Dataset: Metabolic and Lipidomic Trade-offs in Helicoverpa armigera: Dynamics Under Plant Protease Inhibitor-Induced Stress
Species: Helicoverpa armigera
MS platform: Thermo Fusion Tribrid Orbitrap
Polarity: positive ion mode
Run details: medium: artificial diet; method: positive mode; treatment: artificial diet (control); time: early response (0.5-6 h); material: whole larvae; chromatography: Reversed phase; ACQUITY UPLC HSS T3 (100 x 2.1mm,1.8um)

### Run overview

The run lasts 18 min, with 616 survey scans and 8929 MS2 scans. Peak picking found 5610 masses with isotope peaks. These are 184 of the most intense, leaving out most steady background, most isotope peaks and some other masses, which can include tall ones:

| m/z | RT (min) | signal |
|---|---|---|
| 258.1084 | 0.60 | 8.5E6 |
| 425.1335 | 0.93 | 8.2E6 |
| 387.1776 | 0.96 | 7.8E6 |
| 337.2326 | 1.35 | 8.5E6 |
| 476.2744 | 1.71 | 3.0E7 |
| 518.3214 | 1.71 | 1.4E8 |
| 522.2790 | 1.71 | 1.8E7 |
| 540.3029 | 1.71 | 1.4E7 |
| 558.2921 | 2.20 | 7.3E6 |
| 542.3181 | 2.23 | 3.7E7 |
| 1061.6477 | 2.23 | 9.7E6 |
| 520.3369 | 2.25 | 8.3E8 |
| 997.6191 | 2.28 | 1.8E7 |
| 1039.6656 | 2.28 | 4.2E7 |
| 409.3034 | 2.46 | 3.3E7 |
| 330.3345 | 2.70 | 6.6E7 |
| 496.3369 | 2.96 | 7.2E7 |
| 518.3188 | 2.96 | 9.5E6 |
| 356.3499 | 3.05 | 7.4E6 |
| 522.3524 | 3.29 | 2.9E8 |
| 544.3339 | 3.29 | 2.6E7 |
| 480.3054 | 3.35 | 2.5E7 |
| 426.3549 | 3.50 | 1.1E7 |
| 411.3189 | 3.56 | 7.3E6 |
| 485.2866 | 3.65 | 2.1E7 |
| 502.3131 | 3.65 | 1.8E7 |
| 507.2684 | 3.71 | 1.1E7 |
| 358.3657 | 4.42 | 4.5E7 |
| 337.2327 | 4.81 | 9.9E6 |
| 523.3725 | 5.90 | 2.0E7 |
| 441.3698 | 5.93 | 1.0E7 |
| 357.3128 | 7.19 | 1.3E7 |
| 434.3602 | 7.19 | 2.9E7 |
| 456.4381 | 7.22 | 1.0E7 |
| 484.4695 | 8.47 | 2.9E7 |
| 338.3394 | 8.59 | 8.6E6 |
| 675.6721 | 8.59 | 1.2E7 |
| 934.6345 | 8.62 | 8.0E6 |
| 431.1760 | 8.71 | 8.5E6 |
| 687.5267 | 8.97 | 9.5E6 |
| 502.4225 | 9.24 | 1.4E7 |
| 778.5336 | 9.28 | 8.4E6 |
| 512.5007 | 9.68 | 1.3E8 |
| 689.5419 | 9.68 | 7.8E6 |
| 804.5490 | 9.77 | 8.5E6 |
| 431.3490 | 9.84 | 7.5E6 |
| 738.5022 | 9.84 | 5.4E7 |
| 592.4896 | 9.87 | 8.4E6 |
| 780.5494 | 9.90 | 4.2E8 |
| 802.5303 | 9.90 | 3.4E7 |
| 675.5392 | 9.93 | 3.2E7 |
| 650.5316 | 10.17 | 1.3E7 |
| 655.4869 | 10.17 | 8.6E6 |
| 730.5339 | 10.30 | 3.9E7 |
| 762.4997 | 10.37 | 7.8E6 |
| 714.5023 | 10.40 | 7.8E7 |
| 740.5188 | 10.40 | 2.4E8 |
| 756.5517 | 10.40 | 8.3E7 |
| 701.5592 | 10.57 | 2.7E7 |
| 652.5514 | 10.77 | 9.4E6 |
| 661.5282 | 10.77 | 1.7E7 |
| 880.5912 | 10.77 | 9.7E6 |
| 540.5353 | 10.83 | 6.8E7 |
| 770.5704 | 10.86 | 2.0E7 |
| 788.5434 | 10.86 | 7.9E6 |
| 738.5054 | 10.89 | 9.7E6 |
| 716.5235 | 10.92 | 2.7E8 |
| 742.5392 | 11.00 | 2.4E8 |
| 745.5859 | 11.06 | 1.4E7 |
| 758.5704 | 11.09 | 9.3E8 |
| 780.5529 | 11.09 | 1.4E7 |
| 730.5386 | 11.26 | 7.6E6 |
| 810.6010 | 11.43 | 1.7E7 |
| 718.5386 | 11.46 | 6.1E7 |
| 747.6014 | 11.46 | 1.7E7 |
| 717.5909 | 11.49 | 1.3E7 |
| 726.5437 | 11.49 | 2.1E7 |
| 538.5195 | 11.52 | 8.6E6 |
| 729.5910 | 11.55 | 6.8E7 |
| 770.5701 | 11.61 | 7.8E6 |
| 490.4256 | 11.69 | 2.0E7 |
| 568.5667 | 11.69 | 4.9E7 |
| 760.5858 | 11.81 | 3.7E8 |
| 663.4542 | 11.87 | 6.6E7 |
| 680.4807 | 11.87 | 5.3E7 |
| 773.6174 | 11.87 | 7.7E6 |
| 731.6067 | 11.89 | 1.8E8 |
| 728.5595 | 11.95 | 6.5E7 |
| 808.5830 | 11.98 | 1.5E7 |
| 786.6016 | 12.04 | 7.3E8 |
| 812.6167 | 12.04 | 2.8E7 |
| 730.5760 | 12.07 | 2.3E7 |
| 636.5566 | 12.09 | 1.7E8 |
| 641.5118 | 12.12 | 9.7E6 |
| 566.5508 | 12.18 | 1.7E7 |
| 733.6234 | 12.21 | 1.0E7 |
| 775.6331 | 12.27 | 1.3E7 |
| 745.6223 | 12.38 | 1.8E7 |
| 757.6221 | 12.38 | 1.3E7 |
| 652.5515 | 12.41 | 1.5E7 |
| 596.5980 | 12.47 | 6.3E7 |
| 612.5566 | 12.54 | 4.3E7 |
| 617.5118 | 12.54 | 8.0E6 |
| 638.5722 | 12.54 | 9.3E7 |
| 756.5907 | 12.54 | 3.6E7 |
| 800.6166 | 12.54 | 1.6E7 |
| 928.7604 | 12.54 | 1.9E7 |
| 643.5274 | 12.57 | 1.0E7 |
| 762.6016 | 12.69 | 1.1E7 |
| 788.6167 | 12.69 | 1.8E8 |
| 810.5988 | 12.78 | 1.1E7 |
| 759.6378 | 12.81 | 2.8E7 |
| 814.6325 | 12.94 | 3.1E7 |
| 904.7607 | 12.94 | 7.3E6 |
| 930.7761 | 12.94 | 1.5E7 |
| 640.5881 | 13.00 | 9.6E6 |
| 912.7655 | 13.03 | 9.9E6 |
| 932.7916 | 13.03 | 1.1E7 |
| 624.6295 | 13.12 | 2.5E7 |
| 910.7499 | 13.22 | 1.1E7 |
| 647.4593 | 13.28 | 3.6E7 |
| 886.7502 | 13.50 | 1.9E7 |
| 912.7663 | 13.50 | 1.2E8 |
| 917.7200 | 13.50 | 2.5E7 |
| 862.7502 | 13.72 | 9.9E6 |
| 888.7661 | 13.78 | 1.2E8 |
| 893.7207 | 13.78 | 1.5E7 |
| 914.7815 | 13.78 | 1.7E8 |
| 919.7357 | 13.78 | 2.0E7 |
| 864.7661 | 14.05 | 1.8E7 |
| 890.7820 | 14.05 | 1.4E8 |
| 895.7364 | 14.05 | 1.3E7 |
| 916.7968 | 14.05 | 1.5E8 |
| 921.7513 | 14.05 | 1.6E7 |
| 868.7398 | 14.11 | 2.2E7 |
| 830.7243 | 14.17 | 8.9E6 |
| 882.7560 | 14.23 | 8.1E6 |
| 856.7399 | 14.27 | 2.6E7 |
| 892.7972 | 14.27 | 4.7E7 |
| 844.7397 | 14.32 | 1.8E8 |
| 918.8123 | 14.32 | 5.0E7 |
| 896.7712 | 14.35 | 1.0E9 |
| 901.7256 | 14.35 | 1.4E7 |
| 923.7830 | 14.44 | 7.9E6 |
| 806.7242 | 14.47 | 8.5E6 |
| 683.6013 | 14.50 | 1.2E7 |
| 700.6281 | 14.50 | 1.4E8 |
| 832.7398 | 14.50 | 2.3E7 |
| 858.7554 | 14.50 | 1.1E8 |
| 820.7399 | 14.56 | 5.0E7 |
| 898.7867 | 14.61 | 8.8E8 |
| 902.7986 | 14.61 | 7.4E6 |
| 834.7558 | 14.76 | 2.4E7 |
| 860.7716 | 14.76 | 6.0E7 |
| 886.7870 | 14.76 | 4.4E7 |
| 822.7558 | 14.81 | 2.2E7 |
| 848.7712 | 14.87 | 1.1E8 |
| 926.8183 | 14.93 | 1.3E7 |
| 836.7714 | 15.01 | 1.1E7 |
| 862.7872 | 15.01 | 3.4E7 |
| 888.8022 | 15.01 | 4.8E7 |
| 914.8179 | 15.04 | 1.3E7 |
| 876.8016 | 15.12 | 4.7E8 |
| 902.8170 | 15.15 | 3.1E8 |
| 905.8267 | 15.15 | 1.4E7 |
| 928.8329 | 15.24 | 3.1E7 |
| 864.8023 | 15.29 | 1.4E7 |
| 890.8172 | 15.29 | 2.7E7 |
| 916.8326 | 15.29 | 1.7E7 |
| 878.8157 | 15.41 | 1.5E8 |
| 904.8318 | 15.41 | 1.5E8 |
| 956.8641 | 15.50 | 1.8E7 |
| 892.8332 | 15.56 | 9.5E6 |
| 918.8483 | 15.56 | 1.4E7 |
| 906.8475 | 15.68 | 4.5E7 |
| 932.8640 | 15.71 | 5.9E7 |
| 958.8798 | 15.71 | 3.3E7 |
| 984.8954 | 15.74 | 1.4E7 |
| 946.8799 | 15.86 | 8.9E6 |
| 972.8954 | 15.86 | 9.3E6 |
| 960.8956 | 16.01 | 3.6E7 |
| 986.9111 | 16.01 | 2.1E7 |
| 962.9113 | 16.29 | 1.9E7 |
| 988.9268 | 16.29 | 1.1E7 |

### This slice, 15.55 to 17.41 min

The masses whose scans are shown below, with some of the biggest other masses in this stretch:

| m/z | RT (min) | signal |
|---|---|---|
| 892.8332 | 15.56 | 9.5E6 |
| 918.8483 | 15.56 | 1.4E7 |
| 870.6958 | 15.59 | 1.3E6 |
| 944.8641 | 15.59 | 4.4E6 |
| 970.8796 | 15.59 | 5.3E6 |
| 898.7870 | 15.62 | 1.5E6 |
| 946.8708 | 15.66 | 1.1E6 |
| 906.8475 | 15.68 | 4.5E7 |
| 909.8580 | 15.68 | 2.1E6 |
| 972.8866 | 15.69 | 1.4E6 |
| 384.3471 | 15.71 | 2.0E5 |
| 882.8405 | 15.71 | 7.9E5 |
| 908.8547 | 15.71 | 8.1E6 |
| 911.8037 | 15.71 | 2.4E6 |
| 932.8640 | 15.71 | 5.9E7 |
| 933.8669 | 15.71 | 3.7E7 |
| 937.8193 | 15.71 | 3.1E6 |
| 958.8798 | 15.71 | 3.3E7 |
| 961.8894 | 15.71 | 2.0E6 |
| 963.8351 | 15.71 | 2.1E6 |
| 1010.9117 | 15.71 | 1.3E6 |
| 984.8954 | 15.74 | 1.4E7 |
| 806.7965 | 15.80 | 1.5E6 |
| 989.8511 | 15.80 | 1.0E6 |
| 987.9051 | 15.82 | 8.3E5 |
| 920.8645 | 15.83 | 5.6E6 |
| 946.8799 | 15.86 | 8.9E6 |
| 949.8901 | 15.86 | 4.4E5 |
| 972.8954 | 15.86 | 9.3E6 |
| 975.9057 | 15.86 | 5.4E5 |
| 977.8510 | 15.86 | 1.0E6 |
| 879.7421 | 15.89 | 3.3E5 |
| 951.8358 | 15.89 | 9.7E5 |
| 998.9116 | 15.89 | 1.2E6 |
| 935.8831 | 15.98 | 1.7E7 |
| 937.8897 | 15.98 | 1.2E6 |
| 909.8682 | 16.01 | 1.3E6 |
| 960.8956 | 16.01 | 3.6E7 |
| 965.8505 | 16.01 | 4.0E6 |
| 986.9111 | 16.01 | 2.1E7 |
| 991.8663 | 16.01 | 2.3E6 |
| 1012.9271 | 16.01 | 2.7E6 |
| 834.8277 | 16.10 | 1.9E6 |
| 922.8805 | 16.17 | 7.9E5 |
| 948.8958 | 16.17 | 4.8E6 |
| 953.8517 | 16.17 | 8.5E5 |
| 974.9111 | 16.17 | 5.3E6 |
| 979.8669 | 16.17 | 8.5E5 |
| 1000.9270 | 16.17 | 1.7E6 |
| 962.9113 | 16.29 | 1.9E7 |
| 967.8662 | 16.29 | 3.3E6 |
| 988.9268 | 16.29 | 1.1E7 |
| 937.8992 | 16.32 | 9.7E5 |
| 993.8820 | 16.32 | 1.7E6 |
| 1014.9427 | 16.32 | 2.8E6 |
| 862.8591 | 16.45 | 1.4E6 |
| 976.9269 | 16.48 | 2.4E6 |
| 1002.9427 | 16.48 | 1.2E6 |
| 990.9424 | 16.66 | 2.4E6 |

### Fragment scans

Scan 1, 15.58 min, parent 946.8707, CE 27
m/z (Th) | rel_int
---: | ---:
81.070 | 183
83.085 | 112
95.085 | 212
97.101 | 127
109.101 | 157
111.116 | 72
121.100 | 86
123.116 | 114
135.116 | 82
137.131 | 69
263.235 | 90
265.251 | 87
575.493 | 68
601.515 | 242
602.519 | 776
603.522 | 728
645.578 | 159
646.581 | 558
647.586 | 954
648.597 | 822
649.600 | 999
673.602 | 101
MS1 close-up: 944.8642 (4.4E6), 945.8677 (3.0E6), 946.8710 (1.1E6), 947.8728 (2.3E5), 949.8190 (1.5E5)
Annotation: The ion is C60H114NO6+. (p = 0.93) Class: Glycerolipids. What was isolated is the M+2 isotope of that ion.

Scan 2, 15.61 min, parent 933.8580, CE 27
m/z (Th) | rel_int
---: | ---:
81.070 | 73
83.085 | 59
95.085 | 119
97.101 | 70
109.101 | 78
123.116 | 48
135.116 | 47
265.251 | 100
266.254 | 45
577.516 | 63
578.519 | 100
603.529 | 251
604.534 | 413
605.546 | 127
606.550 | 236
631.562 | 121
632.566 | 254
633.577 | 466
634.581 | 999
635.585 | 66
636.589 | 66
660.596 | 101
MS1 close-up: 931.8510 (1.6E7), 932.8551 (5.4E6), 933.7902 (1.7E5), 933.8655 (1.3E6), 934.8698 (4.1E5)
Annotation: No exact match. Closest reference: TG 54:2 ([M+NH4]+ 904.8328), shifted by +29.0265 (+CH3N). Ion C58H113N2O6+, neutral C58H109NO6. The link is tentative.
Peaks: m/z 636.589 C40H78NO4+; m/z 265.251 C18H33O+; m/z 135.116 C10H15+; m/z 123.116 C9H15+; m/z 109.101 C8H13+; m/z 97.101 C7H13+; m/z 95.085 C7H11+

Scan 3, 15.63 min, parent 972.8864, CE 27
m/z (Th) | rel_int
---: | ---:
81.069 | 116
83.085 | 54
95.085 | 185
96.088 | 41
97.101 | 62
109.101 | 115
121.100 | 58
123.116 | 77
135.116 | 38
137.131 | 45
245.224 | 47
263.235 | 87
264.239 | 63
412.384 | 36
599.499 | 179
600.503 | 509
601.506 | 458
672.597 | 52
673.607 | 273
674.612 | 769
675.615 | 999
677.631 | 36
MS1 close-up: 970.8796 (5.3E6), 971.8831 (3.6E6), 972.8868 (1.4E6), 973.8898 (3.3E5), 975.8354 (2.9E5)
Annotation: The ion is C62H118NO6+. (p = 0.91). Class: Glycerolipids. This scan alone may not settle the call.
Peaks: m/z 673.607 C44H81O4+; m/z 263.235 C18H31O+; m/z 245.224 C18H29+; m/z 137.131 C10H17+; m/z 123.116 C9H15+; m/z 121.100 C9H13+; m/z 109.101 C8H13+; m/z 97.101 C7H13+; m/z 95.085 C7H11+; m/z 83.085 C6H11+; m/z 81.069 C6H9+

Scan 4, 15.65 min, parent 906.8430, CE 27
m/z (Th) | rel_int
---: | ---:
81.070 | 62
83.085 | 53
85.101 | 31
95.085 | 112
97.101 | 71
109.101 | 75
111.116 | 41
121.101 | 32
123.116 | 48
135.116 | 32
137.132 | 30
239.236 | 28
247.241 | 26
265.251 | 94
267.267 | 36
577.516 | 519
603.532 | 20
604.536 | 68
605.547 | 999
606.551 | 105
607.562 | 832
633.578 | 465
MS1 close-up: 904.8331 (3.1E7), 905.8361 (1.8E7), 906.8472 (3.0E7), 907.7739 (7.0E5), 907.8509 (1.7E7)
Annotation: [M+NH4]+ of TG 54:1, C57H108O6; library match, given at the level the spectrum supports. (triacylglycerol).
Peaks: m/z 633.578 C41H77O4+; m/z 607.562 C39H75O4+; m/z 605.547 C39H73O4+; m/z 577.516 C37H69O4+; m/z 267.267 C18H35O+; m/z 265.251 C18H33O+; m/z 247.241 C18H31+; m/z 239.236 C16H31O+; m/z 137.132 C10H17+; m/z 135.116 C10H15+; m/z 123.116 C9H15+; m/z 121.101 C9H13+; m/z 111.116 C8H15+; m/z 109.101 C8H13+; m/z 97.101 C7H13+; m/z 95.085 C7H11+

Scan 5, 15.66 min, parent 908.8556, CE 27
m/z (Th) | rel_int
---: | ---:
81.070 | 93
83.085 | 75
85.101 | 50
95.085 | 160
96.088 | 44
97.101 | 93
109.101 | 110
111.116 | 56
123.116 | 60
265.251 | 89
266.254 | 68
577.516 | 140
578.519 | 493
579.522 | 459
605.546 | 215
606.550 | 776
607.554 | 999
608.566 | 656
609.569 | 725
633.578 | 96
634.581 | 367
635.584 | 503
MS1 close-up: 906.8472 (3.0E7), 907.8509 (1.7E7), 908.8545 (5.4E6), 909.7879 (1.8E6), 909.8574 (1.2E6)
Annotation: Tentative composition C57H112NO6+. What was isolated is the M+2 isotope of that ion. (p = 0.75)

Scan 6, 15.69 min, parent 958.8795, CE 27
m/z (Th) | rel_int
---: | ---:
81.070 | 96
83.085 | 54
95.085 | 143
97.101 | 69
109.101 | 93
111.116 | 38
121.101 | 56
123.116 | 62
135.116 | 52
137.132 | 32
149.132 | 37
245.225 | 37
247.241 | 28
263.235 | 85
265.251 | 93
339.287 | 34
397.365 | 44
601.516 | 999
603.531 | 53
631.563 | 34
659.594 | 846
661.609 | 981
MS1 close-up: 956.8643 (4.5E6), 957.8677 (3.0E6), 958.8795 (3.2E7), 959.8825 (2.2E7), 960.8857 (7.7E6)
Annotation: [M+NH4]+ of TG 58:3, C61H112O6 (rule-based lipid annotation).
Peaks: m/z 661.609 C43H81O4+; m/z 659.594 C43H79O4+; m/z 603.531 C39H71O4+; m/z 601.516 C39H69O4+; m/z 397.365 C25H49O3+; m/z 265.251 C18H33O+; m/z 263.235 C18H31O+; m/z 135.116 C10H15+; m/z 123.116 C9H15+; m/z 121.101 C9H13+; m/z 109.101 C8H13+; m/z 97.101 C7H13+; m/z 95.085 C7H11+; m/z 83.085 C6H11+; m/z 81.070 C6H9+

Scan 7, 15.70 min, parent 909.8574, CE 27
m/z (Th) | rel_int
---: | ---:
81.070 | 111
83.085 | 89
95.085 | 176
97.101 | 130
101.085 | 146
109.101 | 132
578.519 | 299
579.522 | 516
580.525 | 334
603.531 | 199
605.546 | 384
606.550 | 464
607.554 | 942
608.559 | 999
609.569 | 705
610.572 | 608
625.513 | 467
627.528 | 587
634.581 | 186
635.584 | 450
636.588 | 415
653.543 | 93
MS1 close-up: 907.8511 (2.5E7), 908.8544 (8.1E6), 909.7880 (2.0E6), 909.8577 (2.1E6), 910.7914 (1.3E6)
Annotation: The ion is C56H113N2O6+. This ion alone may not settle the call. (p = 0.98).
Peaks: m/z 636.588 C40H78NO4+; m/z 627.528 C36H71N2O6+; m/z 610.572 C38H76NO4+; m/z 608.559 C38H74NO4+; m/z 605.546 C34H73N2O6+; m/z 603.531 C34H71N2O6+; m/z 580.525 C36H70NO4+; m/z 109.101 C8H13+; m/z 97.101 C7H13+; m/z 95.085 C7H11+; m/z 83.085 C6H11+; m/z 81.070 C6H9+

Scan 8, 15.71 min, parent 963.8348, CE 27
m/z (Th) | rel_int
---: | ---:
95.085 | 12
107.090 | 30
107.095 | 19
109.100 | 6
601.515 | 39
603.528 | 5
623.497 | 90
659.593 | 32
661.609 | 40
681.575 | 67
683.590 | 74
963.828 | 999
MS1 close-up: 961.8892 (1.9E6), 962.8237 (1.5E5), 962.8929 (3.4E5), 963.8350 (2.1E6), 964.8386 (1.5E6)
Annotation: Appears at about the same time as scan 6, and together they fit one molecule, C61H112O6, as [M+NH4]+ there and [M+Na]+ here. The ion is then C61H112NaO6+.
Peaks: m/z 963.828 C61H112NaO6+ precursor; m/z 623.497 C39H68NaO4+; m/z 95.085 C7H11+

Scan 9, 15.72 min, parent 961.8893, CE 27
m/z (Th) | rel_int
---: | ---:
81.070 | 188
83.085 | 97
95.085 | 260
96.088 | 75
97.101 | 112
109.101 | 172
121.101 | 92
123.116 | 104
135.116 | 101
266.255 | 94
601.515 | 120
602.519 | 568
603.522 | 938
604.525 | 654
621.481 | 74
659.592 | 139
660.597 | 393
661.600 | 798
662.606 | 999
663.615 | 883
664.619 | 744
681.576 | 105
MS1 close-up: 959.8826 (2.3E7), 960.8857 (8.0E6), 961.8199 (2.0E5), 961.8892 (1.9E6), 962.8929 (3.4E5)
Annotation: The ion is C60H117N2O6+. This ion alone may not settle the call. (p = 0.97).
Peaks: m/z 681.576 C40H77N2O6+; m/z 664.619 C42H82NO4+; m/z 662.606 C42H80NO4+; m/z 661.600 C38H81N2O6+; m/z 604.525 C38H70NO4+; m/z 601.515 C34H69N2O6+; m/z 135.116 C10H15+; m/z 123.116 C9H15+; m/z 121.101 C9H13+; m/z 109.101 C8H13+; m/z 97.101 C7H13+; m/z 95.085 C7H11+; m/z 83.085 C6H11+; m/z 81.070 C6H9+

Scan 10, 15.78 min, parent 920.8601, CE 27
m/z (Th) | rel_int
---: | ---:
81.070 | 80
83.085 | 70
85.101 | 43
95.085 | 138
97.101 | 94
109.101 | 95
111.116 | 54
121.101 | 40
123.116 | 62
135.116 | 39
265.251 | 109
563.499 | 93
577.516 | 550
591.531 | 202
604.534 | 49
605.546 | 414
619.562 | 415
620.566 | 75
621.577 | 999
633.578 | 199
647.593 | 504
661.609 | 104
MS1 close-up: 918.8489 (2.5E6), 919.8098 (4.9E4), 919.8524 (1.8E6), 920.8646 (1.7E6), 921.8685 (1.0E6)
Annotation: Tentative composition C58H112NO6+.

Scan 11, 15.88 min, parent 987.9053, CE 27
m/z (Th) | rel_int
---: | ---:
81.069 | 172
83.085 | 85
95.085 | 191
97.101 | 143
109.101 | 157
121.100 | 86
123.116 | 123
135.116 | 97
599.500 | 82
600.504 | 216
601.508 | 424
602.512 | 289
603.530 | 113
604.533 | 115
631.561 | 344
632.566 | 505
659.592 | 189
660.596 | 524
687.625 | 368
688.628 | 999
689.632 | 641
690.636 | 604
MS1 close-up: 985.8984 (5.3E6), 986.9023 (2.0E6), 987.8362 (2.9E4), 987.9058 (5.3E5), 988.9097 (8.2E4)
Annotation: The ion is C62H119N2O6+. This ion alone may not settle the call. (p = 0.97).
Peaks: m/z 690.636 C44H84NO4+; m/z 689.632 C40H85N2O6+; m/z 602.512 C38H68NO4+; m/z 601.508 C34H69N2O6+; m/z 599.500 C34H67N2O6+; m/z 135.116 C10H15+; m/z 123.116 C9H15+; m/z 121.100 C9H13+; m/z 109.101 C8H13+; m/z 97.101 C7H13+; m/z 95.085 C7H11+; m/z 83.085 C6H11+; m/z 81.069 C6H9+

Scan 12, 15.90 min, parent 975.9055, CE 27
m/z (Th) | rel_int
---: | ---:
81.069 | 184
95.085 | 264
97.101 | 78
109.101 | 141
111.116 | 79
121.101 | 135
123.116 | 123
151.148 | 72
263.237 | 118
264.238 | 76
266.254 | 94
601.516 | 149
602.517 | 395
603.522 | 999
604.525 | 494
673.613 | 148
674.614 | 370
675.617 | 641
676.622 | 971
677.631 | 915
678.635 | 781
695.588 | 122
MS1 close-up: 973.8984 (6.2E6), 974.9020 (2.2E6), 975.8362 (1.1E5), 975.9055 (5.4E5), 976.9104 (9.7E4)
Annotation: The ion is C61H119N2O6+. This ion alone may not settle the call. (p = 0.97).
Peaks: m/z 695.588 C41H79N2O6+; m/z 678.635 C43H84NO4+; m/z 676.622 C43H82NO4+; m/z 675.617 C39H83N2O6+; m/z 673.613 C44H81O4+; m/z 603.522 C34H71N2O6+; m/z 601.516 C34H69N2O6+; m/z 263.237 C18H31O+; m/z 151.148 C11H19+; m/z 123.116 C9H15+; m/z 121.101 C9H13+; m/z 111.116 C8H15+; m/z 109.101 C8H13+; m/z 97.101 C7H13+; m/z 95.085 C7H11+; m/z 81.069 C6H9+

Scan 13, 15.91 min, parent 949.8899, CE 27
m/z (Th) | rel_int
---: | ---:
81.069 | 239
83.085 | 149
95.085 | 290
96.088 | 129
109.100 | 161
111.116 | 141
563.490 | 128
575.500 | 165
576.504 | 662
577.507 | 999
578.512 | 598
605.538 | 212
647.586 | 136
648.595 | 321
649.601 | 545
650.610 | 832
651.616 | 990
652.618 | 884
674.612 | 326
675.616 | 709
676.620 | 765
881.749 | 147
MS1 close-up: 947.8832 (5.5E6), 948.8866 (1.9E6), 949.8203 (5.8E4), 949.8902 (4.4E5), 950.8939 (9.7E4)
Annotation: The ion is C59H117N2O6+. This ion alone may not settle the call. (p = 0.98).
Peaks: m/z 676.620 C43H82NO4+; m/z 675.616 C39H83N2O6+; m/z 652.618 C41H82NO4+; m/z 650.610 C41H80NO4+; m/z 647.586 C37H79N2O6+; m/z 605.538 C34H73N2O6+; m/z 578.512 C36H68NO4+; m/z 575.500 C32H67N2O6+; m/z 111.116 C8H15+; m/z 109.100 C8H13+; m/z 95.085 C7H11+; m/z 83.085 C6H11+; m/z 81.069 C6H9+

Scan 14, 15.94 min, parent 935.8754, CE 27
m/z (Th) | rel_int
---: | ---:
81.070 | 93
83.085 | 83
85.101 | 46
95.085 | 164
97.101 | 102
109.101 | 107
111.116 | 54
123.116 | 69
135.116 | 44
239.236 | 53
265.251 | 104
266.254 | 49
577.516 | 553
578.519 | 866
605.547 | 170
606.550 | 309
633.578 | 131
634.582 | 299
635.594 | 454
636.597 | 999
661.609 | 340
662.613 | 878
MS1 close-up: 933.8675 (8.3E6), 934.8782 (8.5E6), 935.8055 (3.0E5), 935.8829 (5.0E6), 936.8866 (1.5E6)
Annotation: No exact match. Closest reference: TG 54:1 ([M+NH4]+ 906.8484), shifted by +29.0265 (+CH3N). Likely C58H111NO6, observed as [M+NH4]+. The link is tentative.
Peaks: m/z 635.594 C41H79O4+; m/z 265.251 C18H33O+; m/z 239.236 C16H31O+; m/z 135.116 C10H15+; m/z 123.116 C9H15+; m/z 111.116 C8H15+; m/z 109.101 C8H13+; m/z 97.101 C7H13+; m/z 95.085 C7H11+

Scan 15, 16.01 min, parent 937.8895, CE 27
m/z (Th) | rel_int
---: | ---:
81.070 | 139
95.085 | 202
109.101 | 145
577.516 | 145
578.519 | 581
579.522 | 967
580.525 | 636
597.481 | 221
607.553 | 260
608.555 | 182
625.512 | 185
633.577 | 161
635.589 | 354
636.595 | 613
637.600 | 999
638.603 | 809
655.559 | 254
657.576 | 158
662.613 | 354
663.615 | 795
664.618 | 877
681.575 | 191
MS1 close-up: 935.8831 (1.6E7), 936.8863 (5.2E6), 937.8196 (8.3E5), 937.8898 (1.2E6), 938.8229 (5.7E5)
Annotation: The ion is C58H117N2O6+. This ion alone may not settle the call. (p = 0.97).
Peaks: m/z 664.618 C42H82NO4+; m/z 657.576 C38H77N2O6+; m/z 655.559 C38H75N2O6+; m/z 638.603 C40H80NO4+; m/z 635.589 C41H79O4+; m/z 633.577 C36H77N2O6+; m/z 608.555 C38H74NO4+; m/z 580.525 C36H70NO4+; m/z 577.516 C32H69N2O6+; m/z 109.101 C8H13+; m/z 95.085 C7H11+; m/z 81.070 C6H9+

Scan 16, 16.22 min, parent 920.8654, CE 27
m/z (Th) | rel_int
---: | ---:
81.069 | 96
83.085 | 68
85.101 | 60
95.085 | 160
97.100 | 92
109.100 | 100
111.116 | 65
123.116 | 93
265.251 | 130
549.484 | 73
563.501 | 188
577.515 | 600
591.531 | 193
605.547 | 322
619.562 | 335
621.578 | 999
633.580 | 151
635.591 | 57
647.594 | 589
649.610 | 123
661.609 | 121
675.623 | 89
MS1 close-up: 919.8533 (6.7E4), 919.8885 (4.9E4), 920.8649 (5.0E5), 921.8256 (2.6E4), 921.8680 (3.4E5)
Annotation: Level 3: TG 55:1 | C58H110O6 | [M+NH4]+.
Peaks: m/z 675.623 C44H83O4+; m/z 661.609 C43H81O4+; m/z 649.610 C42H81O4+; m/z 647.594 C42H79O4+; m/z 635.591 C41H79O4+; m/z 633.580 C41H77O4+; m/z 621.578 C40H77O4+; m/z 619.562 C40H75O4+; m/z 605.547 C39H73O4+; m/z 591.531 C38H71O4+; m/z 577.515 C37H69O4+; m/z 563.501 C36H67O4+; m/z 549.484 C35H65O4+; m/z 265.251 C18H33O+; m/z 123.116 C9H15+; m/z 111.116 C8H15+; m/z 109.100 C8H13+; m/z 97.100 C7H13+; m/z 95.085 C7H11+; m/z 85.101 C6H13+; m/z 83.085 C6H11+; m/z 81.069 C6H9+

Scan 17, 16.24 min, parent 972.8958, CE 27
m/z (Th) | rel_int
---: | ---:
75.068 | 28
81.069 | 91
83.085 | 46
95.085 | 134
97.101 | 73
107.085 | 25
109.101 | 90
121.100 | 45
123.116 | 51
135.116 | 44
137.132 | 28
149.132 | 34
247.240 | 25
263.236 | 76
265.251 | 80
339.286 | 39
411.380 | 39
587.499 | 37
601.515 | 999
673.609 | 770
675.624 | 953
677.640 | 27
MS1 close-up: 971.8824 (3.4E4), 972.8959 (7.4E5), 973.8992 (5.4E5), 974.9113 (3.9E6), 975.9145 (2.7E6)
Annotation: Lipid: TG 59:3 (C62H114O6, [M+NH4]+).
Peaks: m/z 675.624 C44H83O4+; m/z 673.609 C44H81O4+; m/z 601.515 C39H69O4+; m/z 265.251 C18H33O+; m/z 263.236 C18H31O+; m/z 135.116 C10H15+; m/z 123.116 C9H15+; m/z 121.100 C9H13+; m/z 109.101 C8H13+; m/z 97.101 C7H13+; m/z 95.085 C7H11+; m/z 83.085 C6H11+; m/z 81.069 C6H9+

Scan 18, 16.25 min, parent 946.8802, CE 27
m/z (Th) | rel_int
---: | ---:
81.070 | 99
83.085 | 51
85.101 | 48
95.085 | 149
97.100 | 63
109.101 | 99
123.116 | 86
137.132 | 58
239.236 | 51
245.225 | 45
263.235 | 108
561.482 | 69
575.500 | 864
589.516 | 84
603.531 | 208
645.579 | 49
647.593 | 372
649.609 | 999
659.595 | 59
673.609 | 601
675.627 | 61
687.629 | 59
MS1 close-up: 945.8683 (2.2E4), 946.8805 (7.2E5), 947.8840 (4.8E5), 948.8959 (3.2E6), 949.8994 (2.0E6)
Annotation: [M+NH4]+ of TG 57:2, C60H112O6 (rule-based lipid annotation).
Peaks: m/z 687.629 C45H83O4+; m/z 675.627 C44H83O4+; m/z 673.609 C44H81O4+; m/z 659.595 C43H79O4+; m/z 649.609 C42H81O4+; m/z 647.593 C42H79O4+; m/z 645.579 C42H77O4+; m/z 603.531 C39H71O4+; m/z 589.516 C38H69O4+; m/z 575.500 C37H67O4+; m/z 561.482 C36H65O4+; m/z 263.235 C18H31O+; m/z 245.225 C18H29+; m/z 239.236 C16H31O+; m/z 137.132 C10H17+; m/z 123.116 C9H15+; m/z 109.101 C8H13+; m/z 97.100 C7H13+; m/z 95.085 C7H11+; m/z 85.101 C6H13+; m/z 83.085 C6H11+; m/z 81.070 C6H9+

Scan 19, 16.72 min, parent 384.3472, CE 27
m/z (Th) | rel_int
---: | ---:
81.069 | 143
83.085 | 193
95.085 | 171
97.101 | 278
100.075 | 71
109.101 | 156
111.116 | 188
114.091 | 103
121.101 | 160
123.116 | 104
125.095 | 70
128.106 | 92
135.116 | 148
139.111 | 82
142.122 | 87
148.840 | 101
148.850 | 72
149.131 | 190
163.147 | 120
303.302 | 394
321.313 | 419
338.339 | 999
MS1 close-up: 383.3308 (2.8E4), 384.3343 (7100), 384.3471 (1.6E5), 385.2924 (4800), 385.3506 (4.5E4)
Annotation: Ion C23H46NO3+, likely [M+H]+ of C23H45NO3; structure open. (p = 0.96).
Peaks: m/z 338.339 C22H44NO+; m/z 321.313 C22H41O+; m/z 303.302 C22H39+; m/z 163.147 C12H19+; m/z 149.131 C11H17+; m/z 142.122 C8H16NO+; m/z 139.111 C9H15O+; m/z 135.116 C10H15+; m/z 128.106 C7H14NO+; m/z 125.095 C8H13O+; m/z 123.116 C9H15+; m/z 121.101 C9H13+; m/z 114.091 C6H12NO+; m/z 111.116 C8H15+; m/z 109.101 C8H13+; m/z 100.075 C5H10NO+; m/z 97.101 C7H13+; m/z 95.085 C7H11+; m/z 83.085 C6H11+; m/z 81.069 C6H9+
Ranked candidates for C23H45NO3 [M+H]+: 23-amino-23-oxotricosanoic acid, NC(=O)CCCCCCCCCCCCCCCCCCCCCC(=O)O (0.14); other (0.86)

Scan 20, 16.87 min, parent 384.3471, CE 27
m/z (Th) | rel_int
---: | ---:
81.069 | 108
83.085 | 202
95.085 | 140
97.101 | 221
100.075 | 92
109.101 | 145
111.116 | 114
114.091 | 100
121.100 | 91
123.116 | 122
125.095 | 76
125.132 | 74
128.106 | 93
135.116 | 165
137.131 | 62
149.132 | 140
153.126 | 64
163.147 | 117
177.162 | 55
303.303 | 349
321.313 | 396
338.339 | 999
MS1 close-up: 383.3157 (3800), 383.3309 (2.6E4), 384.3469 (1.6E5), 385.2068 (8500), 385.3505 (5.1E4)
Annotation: Ion C23H46NO3+, likely [M+H]+ of C23H45NO3; structure open. (p = 0.97).
Peaks: m/z 338.339 C22H44NO+; m/z 321.313 C22H41O+; m/z 303.303 C22H39+; m/z 177.162 C13H21+; m/z 163.147 C12H19+; m/z 153.126 C10H17O+; m/z 149.132 C11H17+; m/z 137.131 C10H17+; m/z 135.116 C10H15+; m/z 128.106 C7H14NO+; m/z 125.132 C9H17+; m/z 125.095 C8H13O+; m/z 123.116 C9H15+; m/z 121.100 C9H13+; m/z 114.091 C6H12NO+; m/z 111.116 C8H15+; m/z 109.101 C8H13+; m/z 100.075 C5H10NO+; m/z 97.101 C7H13+; m/z 95.085 C7H11+; m/z 83.085 C6H11+; m/z 81.069 C6H9+
Ranked candidates for C23H45NO3 [M+H]+: 23-amino-23-oxotricosanoic acid, NC(=O)CCCCCCCCCCCCCCCCCCCCCC(=O)O (0.14); other (0.86)

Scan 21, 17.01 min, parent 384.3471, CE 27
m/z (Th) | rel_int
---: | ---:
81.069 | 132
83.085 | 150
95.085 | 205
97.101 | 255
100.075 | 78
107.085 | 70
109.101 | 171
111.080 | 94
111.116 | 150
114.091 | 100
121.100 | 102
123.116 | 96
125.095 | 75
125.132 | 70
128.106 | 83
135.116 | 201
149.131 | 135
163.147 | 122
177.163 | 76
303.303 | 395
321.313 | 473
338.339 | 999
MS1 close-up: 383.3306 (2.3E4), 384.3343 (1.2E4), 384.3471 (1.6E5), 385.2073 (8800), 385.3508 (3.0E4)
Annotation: Ion C23H46NO3+, likely [M+H]+ of C23H45NO3; structure open. (p = 0.97).
Peaks: m/z 338.339 C22H44NO+; m/z 321.313 C22H41O+; m/z 303.303 C22H39+; m/z 177.163 C13H21+; m/z 163.147 C12H19+; m/z 149.131 C11H17+; m/z 135.116 C10H15+; m/z 128.106 C7H14NO+; m/z 125.132 C9H17+; m/z 125.095 C8H13O+; m/z 123.116 C9H15+; m/z 121.100 C9H13+; m/z 114.091 C6H12NO+; m/z 111.116 C8H15+; m/z 111.080 C7H11O+; m/z 109.101 C8H13+; m/z 107.085 C8H11+; m/z 100.075 C5H10NO+; m/z 97.101 C7H13+; m/z 95.085 C7H11+; m/z 83.085 C6H11+; m/z 81.069 C6H9+
Ranked candidates for C23H45NO3 [M+H]+: 23-amino-23-oxotricosanoic acid, NC(=O)CCCCCCCCCCCCCCCCCCCCCC(=O)O (0.14); other (0.86)

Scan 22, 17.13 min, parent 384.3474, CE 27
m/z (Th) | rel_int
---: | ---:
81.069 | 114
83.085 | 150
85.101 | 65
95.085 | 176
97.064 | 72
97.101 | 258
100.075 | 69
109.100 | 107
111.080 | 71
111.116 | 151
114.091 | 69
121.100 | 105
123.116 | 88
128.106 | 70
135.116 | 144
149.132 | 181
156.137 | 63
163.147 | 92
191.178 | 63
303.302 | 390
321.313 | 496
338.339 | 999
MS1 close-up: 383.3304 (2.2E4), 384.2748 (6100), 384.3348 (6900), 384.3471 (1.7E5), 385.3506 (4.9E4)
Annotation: Ion C23H46NO3+, likely [M+H]+ of C23H45NO3; structure open. (p = 0.93).
Peaks: m/z 338.339 C22H44NO+; m/z 321.313 C22H41O+; m/z 303.302 C22H39+; m/z 191.178 C14H23+; m/z 163.147 C12H19+; m/z 156.137 C9H18NO+; m/z 149.132 C11H17+; m/z 135.116 C10H15+; m/z 128.106 C7H14NO+; m/z 123.116 C9H15+; m/z 121.100 C9H13+; m/z 114.091 C6H12NO+; m/z 111.116 C8H15+; m/z 111.080 C7H11O+; m/z 109.100 C8H13+; m/z 100.075 C5H10NO+; m/z 97.101 C7H13+; m/z 97.064 C6H9O+; m/z 95.085 C7H11+; m/z 85.101 C6H13+; m/z 83.085 C6H11+; m/z 81.069 C6H9+

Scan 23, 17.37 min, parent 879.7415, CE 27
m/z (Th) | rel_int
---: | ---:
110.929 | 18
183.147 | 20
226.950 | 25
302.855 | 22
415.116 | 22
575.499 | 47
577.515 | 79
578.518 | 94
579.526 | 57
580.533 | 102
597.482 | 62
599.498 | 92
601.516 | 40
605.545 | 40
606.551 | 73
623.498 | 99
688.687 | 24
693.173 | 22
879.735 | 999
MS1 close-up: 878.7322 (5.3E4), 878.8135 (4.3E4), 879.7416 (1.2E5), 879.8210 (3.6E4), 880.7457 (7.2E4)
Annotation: The ion is C55H100NaO6+. (p = 0.90). Class: Glycerolipids. This scan alone may not settle the call.
Peaks: m/z 879.735 C55H100NaO6+ precursor; m/z 623.498 C39H68NaO4+; m/z 579.526 C35H72NaO4+

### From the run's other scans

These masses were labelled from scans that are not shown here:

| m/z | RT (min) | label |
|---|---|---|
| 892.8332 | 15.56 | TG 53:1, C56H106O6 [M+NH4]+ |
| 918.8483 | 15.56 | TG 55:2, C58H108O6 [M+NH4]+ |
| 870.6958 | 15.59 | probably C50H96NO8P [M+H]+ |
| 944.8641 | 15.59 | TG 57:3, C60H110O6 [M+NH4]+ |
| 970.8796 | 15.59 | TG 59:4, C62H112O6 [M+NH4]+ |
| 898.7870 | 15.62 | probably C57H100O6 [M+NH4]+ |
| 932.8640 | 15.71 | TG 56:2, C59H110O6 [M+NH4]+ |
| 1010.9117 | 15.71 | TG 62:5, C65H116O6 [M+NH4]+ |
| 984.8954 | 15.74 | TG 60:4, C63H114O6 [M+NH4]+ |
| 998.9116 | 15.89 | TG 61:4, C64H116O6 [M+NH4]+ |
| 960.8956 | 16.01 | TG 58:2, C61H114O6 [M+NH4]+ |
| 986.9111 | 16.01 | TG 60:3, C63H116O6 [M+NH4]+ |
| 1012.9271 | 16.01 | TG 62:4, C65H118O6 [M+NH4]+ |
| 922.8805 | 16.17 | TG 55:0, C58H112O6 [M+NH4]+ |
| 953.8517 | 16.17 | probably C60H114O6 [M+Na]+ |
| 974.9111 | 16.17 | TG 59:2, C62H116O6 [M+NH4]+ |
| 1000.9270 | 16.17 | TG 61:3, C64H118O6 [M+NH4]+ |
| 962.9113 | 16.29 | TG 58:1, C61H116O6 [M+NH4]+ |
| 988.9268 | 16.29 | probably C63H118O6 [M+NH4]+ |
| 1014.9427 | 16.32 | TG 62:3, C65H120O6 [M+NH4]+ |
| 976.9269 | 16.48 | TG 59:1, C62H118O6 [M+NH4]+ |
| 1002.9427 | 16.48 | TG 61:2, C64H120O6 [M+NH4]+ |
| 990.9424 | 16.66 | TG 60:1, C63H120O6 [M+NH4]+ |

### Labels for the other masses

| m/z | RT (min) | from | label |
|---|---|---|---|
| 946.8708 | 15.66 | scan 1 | perhaps an isotope peak of C60H114NO6+ |
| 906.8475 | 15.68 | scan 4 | putatively TG 54:1, C57H108O6 [M+NH4]+ |
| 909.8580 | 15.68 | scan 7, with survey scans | probably an isotope peak of 906.8475, and not the ion that its scan alone suggests |
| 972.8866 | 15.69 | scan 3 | probably C62H118NO6+ |
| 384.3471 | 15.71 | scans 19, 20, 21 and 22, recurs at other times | probably C23H45NO3 [M+H]+ (perhaps background, or a peak's tail) |
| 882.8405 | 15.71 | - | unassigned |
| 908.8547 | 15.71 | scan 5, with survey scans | probably an isotope peak of 906.8475 |
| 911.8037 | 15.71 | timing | probably [M+Na]+ of the molecule that gives 906.8475 (putatively TG 54:1) |
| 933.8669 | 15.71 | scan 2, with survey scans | probably an isotope peak of 932.8640, and not the ion that its scan alone suggests |
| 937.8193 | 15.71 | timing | probably [M+Na]+ of the molecule that gives 932.8640 (TG 56:2) |
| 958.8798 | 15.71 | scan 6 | TG 58:3, C61H112O6 [M+NH4]+ |
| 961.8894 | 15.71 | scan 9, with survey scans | probably an isotope peak of 958.8798, and not the ion that its scan alone suggests |
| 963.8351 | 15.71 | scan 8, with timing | probably [M+Na]+ of the molecule that gives 958.8798 (TG 58:3) |
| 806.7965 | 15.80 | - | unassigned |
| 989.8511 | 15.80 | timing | probably [M+Na]+ of the molecule that gives 984.8954 (TG 60:4) |
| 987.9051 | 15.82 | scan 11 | probably C62H119N2O6+ |
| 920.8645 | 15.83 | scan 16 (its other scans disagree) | TG 55:1, C58H110O6 [M+NH4]+ |
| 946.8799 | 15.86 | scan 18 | TG 57:2, C60H112O6 [M+NH4]+ |
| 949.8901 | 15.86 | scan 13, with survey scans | probably an isotope peak of 946.8799, and not the ion that its scan alone suggests |
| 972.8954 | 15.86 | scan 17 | TG 59:3, C62H114O6 [M+NH4]+ |
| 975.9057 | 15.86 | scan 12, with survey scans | probably an isotope peak of 972.8954, and not the ion that its scan alone suggests |
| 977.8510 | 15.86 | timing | probably [M+Na]+ of the molecule that gives 972.8954 (TG 59:3) |
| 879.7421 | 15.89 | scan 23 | probably C55H100NaO6+ |
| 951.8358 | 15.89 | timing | probably [M+Na]+ of the molecule that gives 946.8799 (TG 57:2) |
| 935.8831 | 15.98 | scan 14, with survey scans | probably an isotope peak of 934.8798, and not the ion that its scan alone suggests |
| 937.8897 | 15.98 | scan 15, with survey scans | probably an isotope peak of 934.8798, and not the ion that its scan alone suggests |
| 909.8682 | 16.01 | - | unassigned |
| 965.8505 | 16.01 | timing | probably [M+Na]+ of the molecule that gives 960.8956 (TG 58:2) |
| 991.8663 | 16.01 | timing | probably [M+Na]+ of the molecule that gives 986.9111 (TG 60:3) |
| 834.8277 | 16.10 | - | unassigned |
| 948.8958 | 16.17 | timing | probably [M+NH4]+ of the molecule that gives 953.8517 (C60H114O6) |
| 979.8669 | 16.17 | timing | probably [M+Na]+ of the molecule that gives 974.9111 (TG 59:2) |
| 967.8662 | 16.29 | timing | probably [M+Na]+ of the molecule that gives 962.9113 (TG 58:1) |
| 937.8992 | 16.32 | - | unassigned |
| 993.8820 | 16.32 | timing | probably [M+Na]+ of the molecule that gives 988.9268 (C63H118O6) |
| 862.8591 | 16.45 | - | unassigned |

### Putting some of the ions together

- At 15.68 min, 2 masses probably come from one molecule, putatively TG 54:1 (C57H108O6): 906.8475 [M+NH4]+ and 911.8037 [M+Na]+.
- At 15.71 min, 2 masses probably come from one molecule, TG 58:3 (C61H112O6): 958.8798 [M+NH4]+ and 963.8351 [M+Na]+.
- At 15.71 min, 2 masses probably come from one molecule, TG 56:2 (C59H110O6): 932.8640 [M+NH4]+ and 937.8193 [M+Na]+.
- At 15.74 min, 2 masses probably come from one molecule, TG 60:4 (C63H114O6): 984.8954 [M+NH4]+ and 989.8511 [M+Na]+.
- At 15.86 min, 2 masses probably come from one molecule, TG 59:3 (C62H114O6): 972.8954 [M+NH4]+ and 977.8510 [M+Na]+.
- At 15.86 min, 2 masses probably come from one molecule, TG 57:2 (C60H112O6): 946.8799 [M+NH4]+ and 951.8358 [M+Na]+.
- At 16.01 min, 2 masses probably come from one molecule, TG 58:2 (C61H114O6): 960.8956 [M+NH4]+ and 965.8505 [M+Na]+.
- At 16.01 min, 2 masses probably come from one molecule, TG 60:3 (C63H116O6): 986.9111 [M+NH4]+ and 991.8663 [M+Na]+.
- At 16.17 min, 2 masses probably come from one molecule, TG 59:2 (C62H116O6): 974.9111 [M+NH4]+ and 979.8669 [M+Na]+.
- At 16.17 min, 2 masses probably come from one molecule, C60H114O6: 953.8517 [M+Na]+ and 948.8958 [M+NH4]+.
- At 16.29 min, 2 masses probably come from one molecule, TG 58:1 (C61H116O6): 962.9113 [M+NH4]+ and 967.8662 [M+Na]+.
- At 16.29 min, 2 masses probably come from one molecule, C63H118O6: 988.9268 [M+NH4]+ and 993.8820 [M+Na]+.